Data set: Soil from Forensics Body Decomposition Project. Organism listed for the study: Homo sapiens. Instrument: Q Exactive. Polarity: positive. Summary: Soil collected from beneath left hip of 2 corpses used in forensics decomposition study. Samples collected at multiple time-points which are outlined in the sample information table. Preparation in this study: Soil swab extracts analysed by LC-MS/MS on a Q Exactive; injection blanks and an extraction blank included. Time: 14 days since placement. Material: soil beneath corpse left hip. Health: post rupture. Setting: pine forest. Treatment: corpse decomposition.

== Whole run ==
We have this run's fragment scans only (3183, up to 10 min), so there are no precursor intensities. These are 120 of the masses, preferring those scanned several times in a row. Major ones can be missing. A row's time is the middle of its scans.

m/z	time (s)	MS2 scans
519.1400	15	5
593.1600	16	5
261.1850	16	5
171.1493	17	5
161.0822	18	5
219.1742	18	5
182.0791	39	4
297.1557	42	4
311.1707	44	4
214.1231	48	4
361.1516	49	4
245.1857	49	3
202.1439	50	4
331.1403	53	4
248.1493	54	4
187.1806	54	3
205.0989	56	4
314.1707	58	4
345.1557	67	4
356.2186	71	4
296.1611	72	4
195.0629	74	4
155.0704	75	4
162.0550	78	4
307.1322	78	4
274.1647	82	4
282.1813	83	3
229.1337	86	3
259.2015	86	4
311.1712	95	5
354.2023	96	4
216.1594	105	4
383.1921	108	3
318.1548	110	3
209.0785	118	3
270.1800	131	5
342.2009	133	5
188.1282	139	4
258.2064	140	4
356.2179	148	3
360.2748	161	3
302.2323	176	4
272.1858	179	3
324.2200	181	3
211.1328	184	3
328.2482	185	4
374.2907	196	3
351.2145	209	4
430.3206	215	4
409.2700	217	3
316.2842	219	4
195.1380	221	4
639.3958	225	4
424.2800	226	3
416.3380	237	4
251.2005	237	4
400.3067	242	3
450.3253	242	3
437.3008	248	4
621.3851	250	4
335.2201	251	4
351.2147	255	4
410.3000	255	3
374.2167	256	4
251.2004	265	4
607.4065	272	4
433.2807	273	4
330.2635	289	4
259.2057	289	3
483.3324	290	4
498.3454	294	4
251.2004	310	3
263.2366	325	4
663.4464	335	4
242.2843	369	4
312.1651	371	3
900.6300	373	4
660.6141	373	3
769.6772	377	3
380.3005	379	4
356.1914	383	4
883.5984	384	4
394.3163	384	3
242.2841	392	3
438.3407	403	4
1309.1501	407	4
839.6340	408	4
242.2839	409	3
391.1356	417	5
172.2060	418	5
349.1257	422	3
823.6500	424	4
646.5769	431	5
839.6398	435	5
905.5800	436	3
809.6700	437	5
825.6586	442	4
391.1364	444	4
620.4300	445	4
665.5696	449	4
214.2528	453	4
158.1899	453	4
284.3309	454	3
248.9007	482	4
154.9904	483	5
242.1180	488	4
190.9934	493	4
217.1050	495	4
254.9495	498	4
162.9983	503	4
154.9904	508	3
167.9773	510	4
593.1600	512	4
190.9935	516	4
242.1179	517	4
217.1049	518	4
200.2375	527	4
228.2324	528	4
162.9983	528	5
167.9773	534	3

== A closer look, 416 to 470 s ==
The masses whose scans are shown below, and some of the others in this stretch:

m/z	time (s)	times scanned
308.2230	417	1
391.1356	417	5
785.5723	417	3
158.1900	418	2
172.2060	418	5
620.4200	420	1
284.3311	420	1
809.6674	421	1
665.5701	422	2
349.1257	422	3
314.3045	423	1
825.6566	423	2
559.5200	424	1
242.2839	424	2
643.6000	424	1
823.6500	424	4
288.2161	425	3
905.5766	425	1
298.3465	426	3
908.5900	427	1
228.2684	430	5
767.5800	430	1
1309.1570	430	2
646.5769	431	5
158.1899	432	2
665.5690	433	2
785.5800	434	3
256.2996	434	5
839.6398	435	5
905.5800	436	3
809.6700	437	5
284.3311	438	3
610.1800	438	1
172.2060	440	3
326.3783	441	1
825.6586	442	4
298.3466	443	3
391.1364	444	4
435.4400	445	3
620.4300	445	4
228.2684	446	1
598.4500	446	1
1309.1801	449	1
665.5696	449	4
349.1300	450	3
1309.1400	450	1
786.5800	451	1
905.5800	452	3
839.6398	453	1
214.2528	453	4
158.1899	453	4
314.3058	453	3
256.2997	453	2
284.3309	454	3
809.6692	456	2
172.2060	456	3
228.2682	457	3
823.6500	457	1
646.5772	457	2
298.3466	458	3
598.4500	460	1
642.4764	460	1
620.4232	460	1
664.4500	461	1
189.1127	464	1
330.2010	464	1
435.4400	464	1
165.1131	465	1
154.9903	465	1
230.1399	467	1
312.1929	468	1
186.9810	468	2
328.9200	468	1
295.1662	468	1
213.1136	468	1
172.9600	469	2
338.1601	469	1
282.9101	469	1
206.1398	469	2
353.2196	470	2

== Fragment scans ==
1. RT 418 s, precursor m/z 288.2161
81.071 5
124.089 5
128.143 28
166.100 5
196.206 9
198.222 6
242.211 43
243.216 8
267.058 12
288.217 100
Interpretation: Best ion formula, uncertain: C15H30NO4+. (p = 0.76).
Fragment ions: m/z 128.143 C8H18N+ (loss of C7H12O4); m/z 196.206 C13H26N+ (loss of C2H4O4); m/z 198.222 C13H28N+ (loss of C2H2O4); m/z 242.211 C14H28NO2+ (loss of CH2O2); m/z 288.217 C15H30NO4+ precursor

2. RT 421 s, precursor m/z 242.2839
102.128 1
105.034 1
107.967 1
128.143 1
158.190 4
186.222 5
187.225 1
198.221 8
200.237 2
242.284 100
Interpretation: The ion is C16H36N+. (p = 0.99). Class: Organonitrogen compounds.
Fragment ions: m/z 102.128 C6H16N+ (loss of C10H20); m/z 128.143 C8H18N+ (loss of C8H18); m/z 158.190 C10H24N+ (loss of C6H12); m/z 186.222 C12H28N+ (loss of C4H8); m/z 198.221 C13H28N+ (loss of C3H8); m/z 200.237 C13H30N+ (loss of C3H6); m/z 242.284 C16H36N+ precursor

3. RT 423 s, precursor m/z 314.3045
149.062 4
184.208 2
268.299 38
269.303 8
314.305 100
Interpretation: Precursor loses CH2O2 to 268.299. Ranked ion formulas (unconfirmed): C19H40NO2+, score 0.37. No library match.

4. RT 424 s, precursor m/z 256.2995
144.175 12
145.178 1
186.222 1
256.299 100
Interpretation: The ion is C17H38N+. (p = 1.00).
Fragment ions: m/z 144.175 C9H22N+ (loss of C8H16); m/z 186.222 C12H28N+ (loss of C5H10); m/z 256.299 C17H38N+ precursor

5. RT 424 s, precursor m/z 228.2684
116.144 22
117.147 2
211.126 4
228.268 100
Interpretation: The ion is C15H34N+. (p = 1.00). Class: Organonitrogen compounds.
Fragment ions: m/z 116.144 C7H18N+ (loss of C8H16); m/z 228.268 C15H34N+ precursor

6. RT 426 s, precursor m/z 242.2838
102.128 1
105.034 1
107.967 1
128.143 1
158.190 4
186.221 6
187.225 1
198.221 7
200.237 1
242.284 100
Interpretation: The ion is C16H36N+. (p = 0.99).
Fragment ions: m/z 102.128 C6H16N+ (loss of C10H20); m/z 128.143 C8H18N+ (loss of C8H18); m/z 158.190 C10H24N+ (loss of C6H12); m/z 186.221 C12H28N+ (loss of C4H8); m/z 198.221 C13H28N+ (loss of C3H8); m/z 200.237 C13H30N+ (loss of C3H6); m/z 242.284 C16H36N+ precursor

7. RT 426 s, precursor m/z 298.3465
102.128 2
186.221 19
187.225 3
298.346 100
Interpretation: The ion is C20H44N+. (p = 0.97). Class: Organonitrogen compounds.
Fragment ions: m/z 102.128 C6H16N+ (loss of C14H28); m/z 186.221 C12H28N+ (loss of C8H16); m/z 298.346 C20H44N+ precursor

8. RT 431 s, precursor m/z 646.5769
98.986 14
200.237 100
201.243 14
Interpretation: Ranked ion formulas (unconfirmed): C41H76NO4+, score 0.10. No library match.

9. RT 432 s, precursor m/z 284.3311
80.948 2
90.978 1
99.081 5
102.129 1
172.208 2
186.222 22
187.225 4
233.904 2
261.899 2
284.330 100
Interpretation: Best ion formula, uncertain: C19H42N+. A better scan would help confirm this. (p = 0.75).
Fragment ions: m/z 186.222 C12H28N+ (loss of C7H14); m/z 284.330 C19H42N+ precursor

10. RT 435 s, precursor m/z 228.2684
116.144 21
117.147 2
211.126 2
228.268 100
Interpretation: The ion is C15H34N+. (p = 1.00).
Fragment ions: m/z 116.144 C7H18N+ (loss of C8H16); m/z 228.268 C15H34N+ precursor

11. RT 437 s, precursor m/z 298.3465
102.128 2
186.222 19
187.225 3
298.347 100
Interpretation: The ion is C20H44N+. (p = 0.97).
Fragment ions: m/z 102.128 C6H16N+ (loss of C14H28); m/z 186.222 C12H28N+ (loss of C8H16); m/z 298.347 C20H44N+ precursor

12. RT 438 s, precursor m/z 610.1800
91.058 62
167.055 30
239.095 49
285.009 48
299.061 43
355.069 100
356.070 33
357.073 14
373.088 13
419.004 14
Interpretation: Reads as siloxane background ion. (p = 0.95)

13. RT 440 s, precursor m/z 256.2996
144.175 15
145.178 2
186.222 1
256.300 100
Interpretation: The ion is C17H38N+. (p = 1.00).
Fragment ions: m/z 144.175 C9H22N+ (loss of C8H16); m/z 186.222 C12H28N+ (loss of C5H10); m/z 256.300 C17H38N+ precursor

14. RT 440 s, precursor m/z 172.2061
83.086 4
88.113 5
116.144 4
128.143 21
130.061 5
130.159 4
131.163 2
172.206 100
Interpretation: Ion C11H26N+, likely [M+H]+ of C11H25N; structure open. (p = 0.92).
Fragment ions: m/z 83.086 C6H11+; m/z 88.113 C5H14N+ (loss of C6H12); m/z 116.144 C7H18N+ (loss of C4H8); m/z 128.143 C8H18N+ (loss of C3H8); m/z 130.159 C8H20N+ (loss of C3H6); m/z 172.206 C11H26N+ precursor

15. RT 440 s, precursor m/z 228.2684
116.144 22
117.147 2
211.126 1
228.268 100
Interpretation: The ion is C15H34N+. (p = 1.00). Class: Organonitrogen compounds.
Fragment ions: m/z 116.144 C7H18N+ (loss of C8H16); m/z 228.268 C15H34N+ precursor

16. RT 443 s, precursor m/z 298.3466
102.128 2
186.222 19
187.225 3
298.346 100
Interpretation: The ion is C20H44N+. (p = 0.97).
Fragment ions: m/z 102.128 C6H16N+ (loss of C14H28); m/z 186.222 C12H28N+ (loss of C8H16); m/z 298.346 C20H44N+ precursor

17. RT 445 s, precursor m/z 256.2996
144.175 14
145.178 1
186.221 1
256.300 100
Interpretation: The ion is C17H38N+. (p = 1.00).
Fragment ions: m/z 144.175 C9H22N+ (loss of C8H16); m/z 186.221 C12H28N+ (loss of C5H10); m/z 256.300 C17H38N+ precursor

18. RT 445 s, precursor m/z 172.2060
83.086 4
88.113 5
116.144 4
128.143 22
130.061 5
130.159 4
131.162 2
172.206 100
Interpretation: Ion C11H26N+, likely [M+H]+ of C11H25N; structure open. (p = 0.92).
Fragment ions: m/z 83.086 C6H11+; m/z 88.113 C5H14N+ (loss of C6H12); m/z 116.144 C7H18N+ (loss of C4H8); m/z 128.143 C8H18N+ (loss of C3H8); m/z 130.159 C8H20N+ (loss of C3H6); m/z 172.206 C11H26N+ precursor

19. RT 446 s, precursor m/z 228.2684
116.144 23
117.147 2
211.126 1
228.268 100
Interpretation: The ion is C15H34N+. (p = 1.00).
Fragment ions: m/z 116.144 C7H18N+ (loss of C8H16); m/z 228.268 C15H34N+ precursor

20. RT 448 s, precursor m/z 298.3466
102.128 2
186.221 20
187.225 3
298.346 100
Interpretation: The ion is C20H44N+. (p = 0.97).
Fragment ions: m/z 102.128 C6H16N+ (loss of C14H28); m/z 186.221 C12H28N+ (loss of C8H16); m/z 298.346 C20H44N+ precursor

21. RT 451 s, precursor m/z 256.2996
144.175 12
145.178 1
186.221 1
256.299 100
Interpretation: The ion is C17H38N+. (p = 1.00).
Fragment ions: m/z 144.175 C9H22N+ (loss of C8H16); m/z 186.221 C12H28N+ (loss of C5H10); m/z 256.299 C17H38N+ precursor

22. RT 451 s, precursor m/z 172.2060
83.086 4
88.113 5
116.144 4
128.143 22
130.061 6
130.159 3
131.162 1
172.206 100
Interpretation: Ion C11H26N+, likely [M+H]+ of C11H25N; structure open. (p = 0.92).
Fragment ions: m/z 83.086 C6H11+; m/z 88.113 C5H14N+ (loss of C6H12); m/z 116.144 C7H18N+ (loss of C4H8); m/z 128.143 C8H18N+ (loss of C3H8); m/z 130.159 C8H20N+ (loss of C3H6); m/z 172.206 C11H26N+ precursor

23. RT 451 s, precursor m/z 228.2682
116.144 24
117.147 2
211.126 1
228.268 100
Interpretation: The ion is C15H34N+. (p = 1.00).
Fragment ions: m/z 116.144 C7H18N+ (loss of C8H16); m/z 228.268 C15H34N+ precursor

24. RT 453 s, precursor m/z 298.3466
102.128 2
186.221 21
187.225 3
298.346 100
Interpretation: The ion is C20H44N+. (p = 0.97).
Fragment ions: m/z 102.128 C6H16N+ (loss of C14H28); m/z 186.221 C12H28N+ (loss of C8H16); m/z 298.346 C20H44N+ precursor

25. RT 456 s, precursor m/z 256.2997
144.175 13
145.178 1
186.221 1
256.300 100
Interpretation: The ion is C17H38N+. (p = 1.00).
Fragment ions: m/z 144.175 C9H22N+ (loss of C8H16); m/z 186.221 C12H28N+ (loss of C5H10); m/z 256.300 C17H38N+ precursor

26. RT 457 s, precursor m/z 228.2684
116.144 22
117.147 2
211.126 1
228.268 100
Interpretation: The ion is C15H34N+. (p = 1.00).
Fragment ions: m/z 116.144 C7H18N+ (loss of C8H16); m/z 228.268 C15H34N+ precursor

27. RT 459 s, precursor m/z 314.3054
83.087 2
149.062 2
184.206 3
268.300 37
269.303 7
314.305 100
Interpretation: Ion C19H40NO2+, likely [M+H]+ of C19H39NO2; structure open. A better scan would help confirm this. (p = 0.86).
Fragment ions: m/z 184.206 C12H26N+ (loss of C7H14O2); m/z 268.300 C18H38N+ (loss of CH2O2); m/z 314.305 C19H40NO2+ precursor
Structure candidates for C19H39NO2 [M+H]+, most likely first: CCCCCCCCCCCCCNC(C(=O)O)C(C)CC, p=19%; 2-(heptadecylamino)acetic acid, CCCCCCCCCCCCCCCCCNCC(=O)O, p=4%; 3-methyl-2-(tetradecylamino)butanoic acid, CCCCCCCCCCCCCCNC(C(=O)O)C(C)C, p=3%; other, p=74%

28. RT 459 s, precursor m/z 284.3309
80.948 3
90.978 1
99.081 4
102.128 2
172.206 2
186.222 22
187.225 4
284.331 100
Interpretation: Best ion formula, uncertain: C19H42N+. The call may need more than this one scan. (p = 0.60).
Fragment ions: m/z 102.128 C6H16N+ (loss of C13H26); m/z 172.206 C11H26N+ (loss of C8H16); m/z 186.222 C12H28N+ (loss of C7H14); m/z 284.331 C19H42N+ precursor

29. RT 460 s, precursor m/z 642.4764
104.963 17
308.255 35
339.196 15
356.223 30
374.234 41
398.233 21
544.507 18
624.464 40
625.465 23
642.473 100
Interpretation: Tentatively Sulfobacin A, CC(C)CCCCCCCCCCCC(O)CC(=O)NC(CS(=O)(=O)O)C(O)CCCCCCCCCCCC(C)C or a related isomer (C34H69NO6S, [M+Na]+). (p = 0.50).
Fragment ions: m/z 308.255 C17H35NNaO2+; m/z 356.223 C17H35NNaO3S+; m/z 374.234 C17H37NNaO4S+; m/z 398.233 C19H37NNaO4S+; m/z 544.507 C34H67NNaO2+ (loss of H2O4S); m/z 624.464 C34H67NNaO5S+ (loss of H2O); m/z 642.473 C34H69NNaO6S+ precursor

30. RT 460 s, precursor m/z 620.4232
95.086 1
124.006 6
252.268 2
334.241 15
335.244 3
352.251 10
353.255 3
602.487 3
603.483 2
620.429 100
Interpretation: Low-mass fragments fit 95.086 C7H11+. No formula scored well. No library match.

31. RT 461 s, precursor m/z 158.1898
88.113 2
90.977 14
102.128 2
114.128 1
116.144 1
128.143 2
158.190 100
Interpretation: Best ion formula, uncertain: C10H24N+. A better scan would help confirm this.

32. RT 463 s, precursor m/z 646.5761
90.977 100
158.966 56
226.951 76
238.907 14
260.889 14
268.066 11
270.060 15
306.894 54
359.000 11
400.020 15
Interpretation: Reads as inorganic or metal-containing ion. (p = 0.80)

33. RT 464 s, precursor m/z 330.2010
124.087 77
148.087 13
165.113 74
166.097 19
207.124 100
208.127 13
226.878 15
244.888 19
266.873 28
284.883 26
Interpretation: Low-mass fragments fit 166.097 C8H12N3O+, 148.087 C8H10N3+, 124.087 C6H10N3+. No formula scored well. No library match.

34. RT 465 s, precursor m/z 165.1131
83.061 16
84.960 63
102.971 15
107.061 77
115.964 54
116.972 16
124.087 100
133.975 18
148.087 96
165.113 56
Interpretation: Best ion formula, uncertain: C8H13N4+. (p = 0.67).
Fragment ions: m/z 83.061 C4H7N2+ (loss of C4H6N2); m/z 107.061 C6H7N2+ (loss of C2H6N2); m/z 124.087 C6H10N3+ (loss of C2H3N); m/z 148.087 C8H10N3+ (loss of NH3); m/z 165.113 C8H13N4+ precursor

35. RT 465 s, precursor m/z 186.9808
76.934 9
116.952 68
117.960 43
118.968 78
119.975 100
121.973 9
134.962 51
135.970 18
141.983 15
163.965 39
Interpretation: Reads as inorganic or metal-containing ion. (p = 0.80)

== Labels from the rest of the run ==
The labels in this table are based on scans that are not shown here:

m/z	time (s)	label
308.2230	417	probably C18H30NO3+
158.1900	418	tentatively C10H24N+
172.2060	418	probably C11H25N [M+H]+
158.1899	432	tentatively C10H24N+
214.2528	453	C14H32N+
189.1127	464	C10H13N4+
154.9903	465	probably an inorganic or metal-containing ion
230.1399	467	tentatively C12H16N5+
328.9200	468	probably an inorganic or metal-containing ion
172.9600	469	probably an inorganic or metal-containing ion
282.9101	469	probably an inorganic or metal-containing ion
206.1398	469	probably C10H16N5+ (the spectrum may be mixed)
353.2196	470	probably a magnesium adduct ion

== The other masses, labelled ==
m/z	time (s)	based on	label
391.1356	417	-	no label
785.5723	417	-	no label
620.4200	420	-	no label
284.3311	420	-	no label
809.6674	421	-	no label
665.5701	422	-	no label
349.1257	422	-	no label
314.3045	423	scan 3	no label
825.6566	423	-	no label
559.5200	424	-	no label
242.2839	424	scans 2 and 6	C16H36N+
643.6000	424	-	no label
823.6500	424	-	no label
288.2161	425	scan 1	tentatively C15H30NO4+
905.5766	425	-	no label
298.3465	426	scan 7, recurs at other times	C20H44N+ (perhaps background, or a peak's tail)
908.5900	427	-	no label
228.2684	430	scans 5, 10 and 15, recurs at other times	C15H34N+ (perhaps background, or a peak's tail)
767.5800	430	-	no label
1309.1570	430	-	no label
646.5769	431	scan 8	no label
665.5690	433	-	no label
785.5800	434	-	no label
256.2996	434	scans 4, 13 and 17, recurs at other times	C17H38N+ (perhaps background, or a peak's tail)
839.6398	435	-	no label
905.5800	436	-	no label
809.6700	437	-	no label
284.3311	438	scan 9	tentatively C19H42N+
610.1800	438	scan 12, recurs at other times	probably a siloxane background ion (perhaps background, or a peak's tail)
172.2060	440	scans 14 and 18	probably C11H25N [M+H]+
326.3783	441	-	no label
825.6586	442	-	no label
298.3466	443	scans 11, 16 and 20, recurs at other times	C20H44N+ (perhaps background, or a peak's tail)
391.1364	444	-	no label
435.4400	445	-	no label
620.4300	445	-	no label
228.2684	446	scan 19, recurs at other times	C15H34N+ (perhaps background, or a peak's tail)
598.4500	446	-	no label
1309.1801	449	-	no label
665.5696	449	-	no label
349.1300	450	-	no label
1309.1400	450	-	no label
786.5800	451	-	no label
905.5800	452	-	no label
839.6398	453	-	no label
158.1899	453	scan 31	tentatively C10H24N+
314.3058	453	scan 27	probably C19H39NO2 [M+H]+
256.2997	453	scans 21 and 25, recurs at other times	C17H38N+ (perhaps background, or a peak's tail)
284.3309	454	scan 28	tentatively C19H42N+
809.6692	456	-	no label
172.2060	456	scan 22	probably C11H25N [M+H]+
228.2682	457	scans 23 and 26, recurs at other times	C15H34N+ (perhaps background, or a peak's tail)
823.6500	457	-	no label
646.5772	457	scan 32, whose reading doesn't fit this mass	no label
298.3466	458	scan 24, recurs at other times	C20H44N+ (perhaps background, or a peak's tail)
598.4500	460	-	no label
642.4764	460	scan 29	tentatively Sulfobacin A or an isomer, C34H69NO6S [M+Na]+
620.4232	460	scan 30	no label
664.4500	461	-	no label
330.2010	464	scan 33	no label
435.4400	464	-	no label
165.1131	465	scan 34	tentatively C8H13N4+
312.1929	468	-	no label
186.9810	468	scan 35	probably an inorganic or metal-containing ion
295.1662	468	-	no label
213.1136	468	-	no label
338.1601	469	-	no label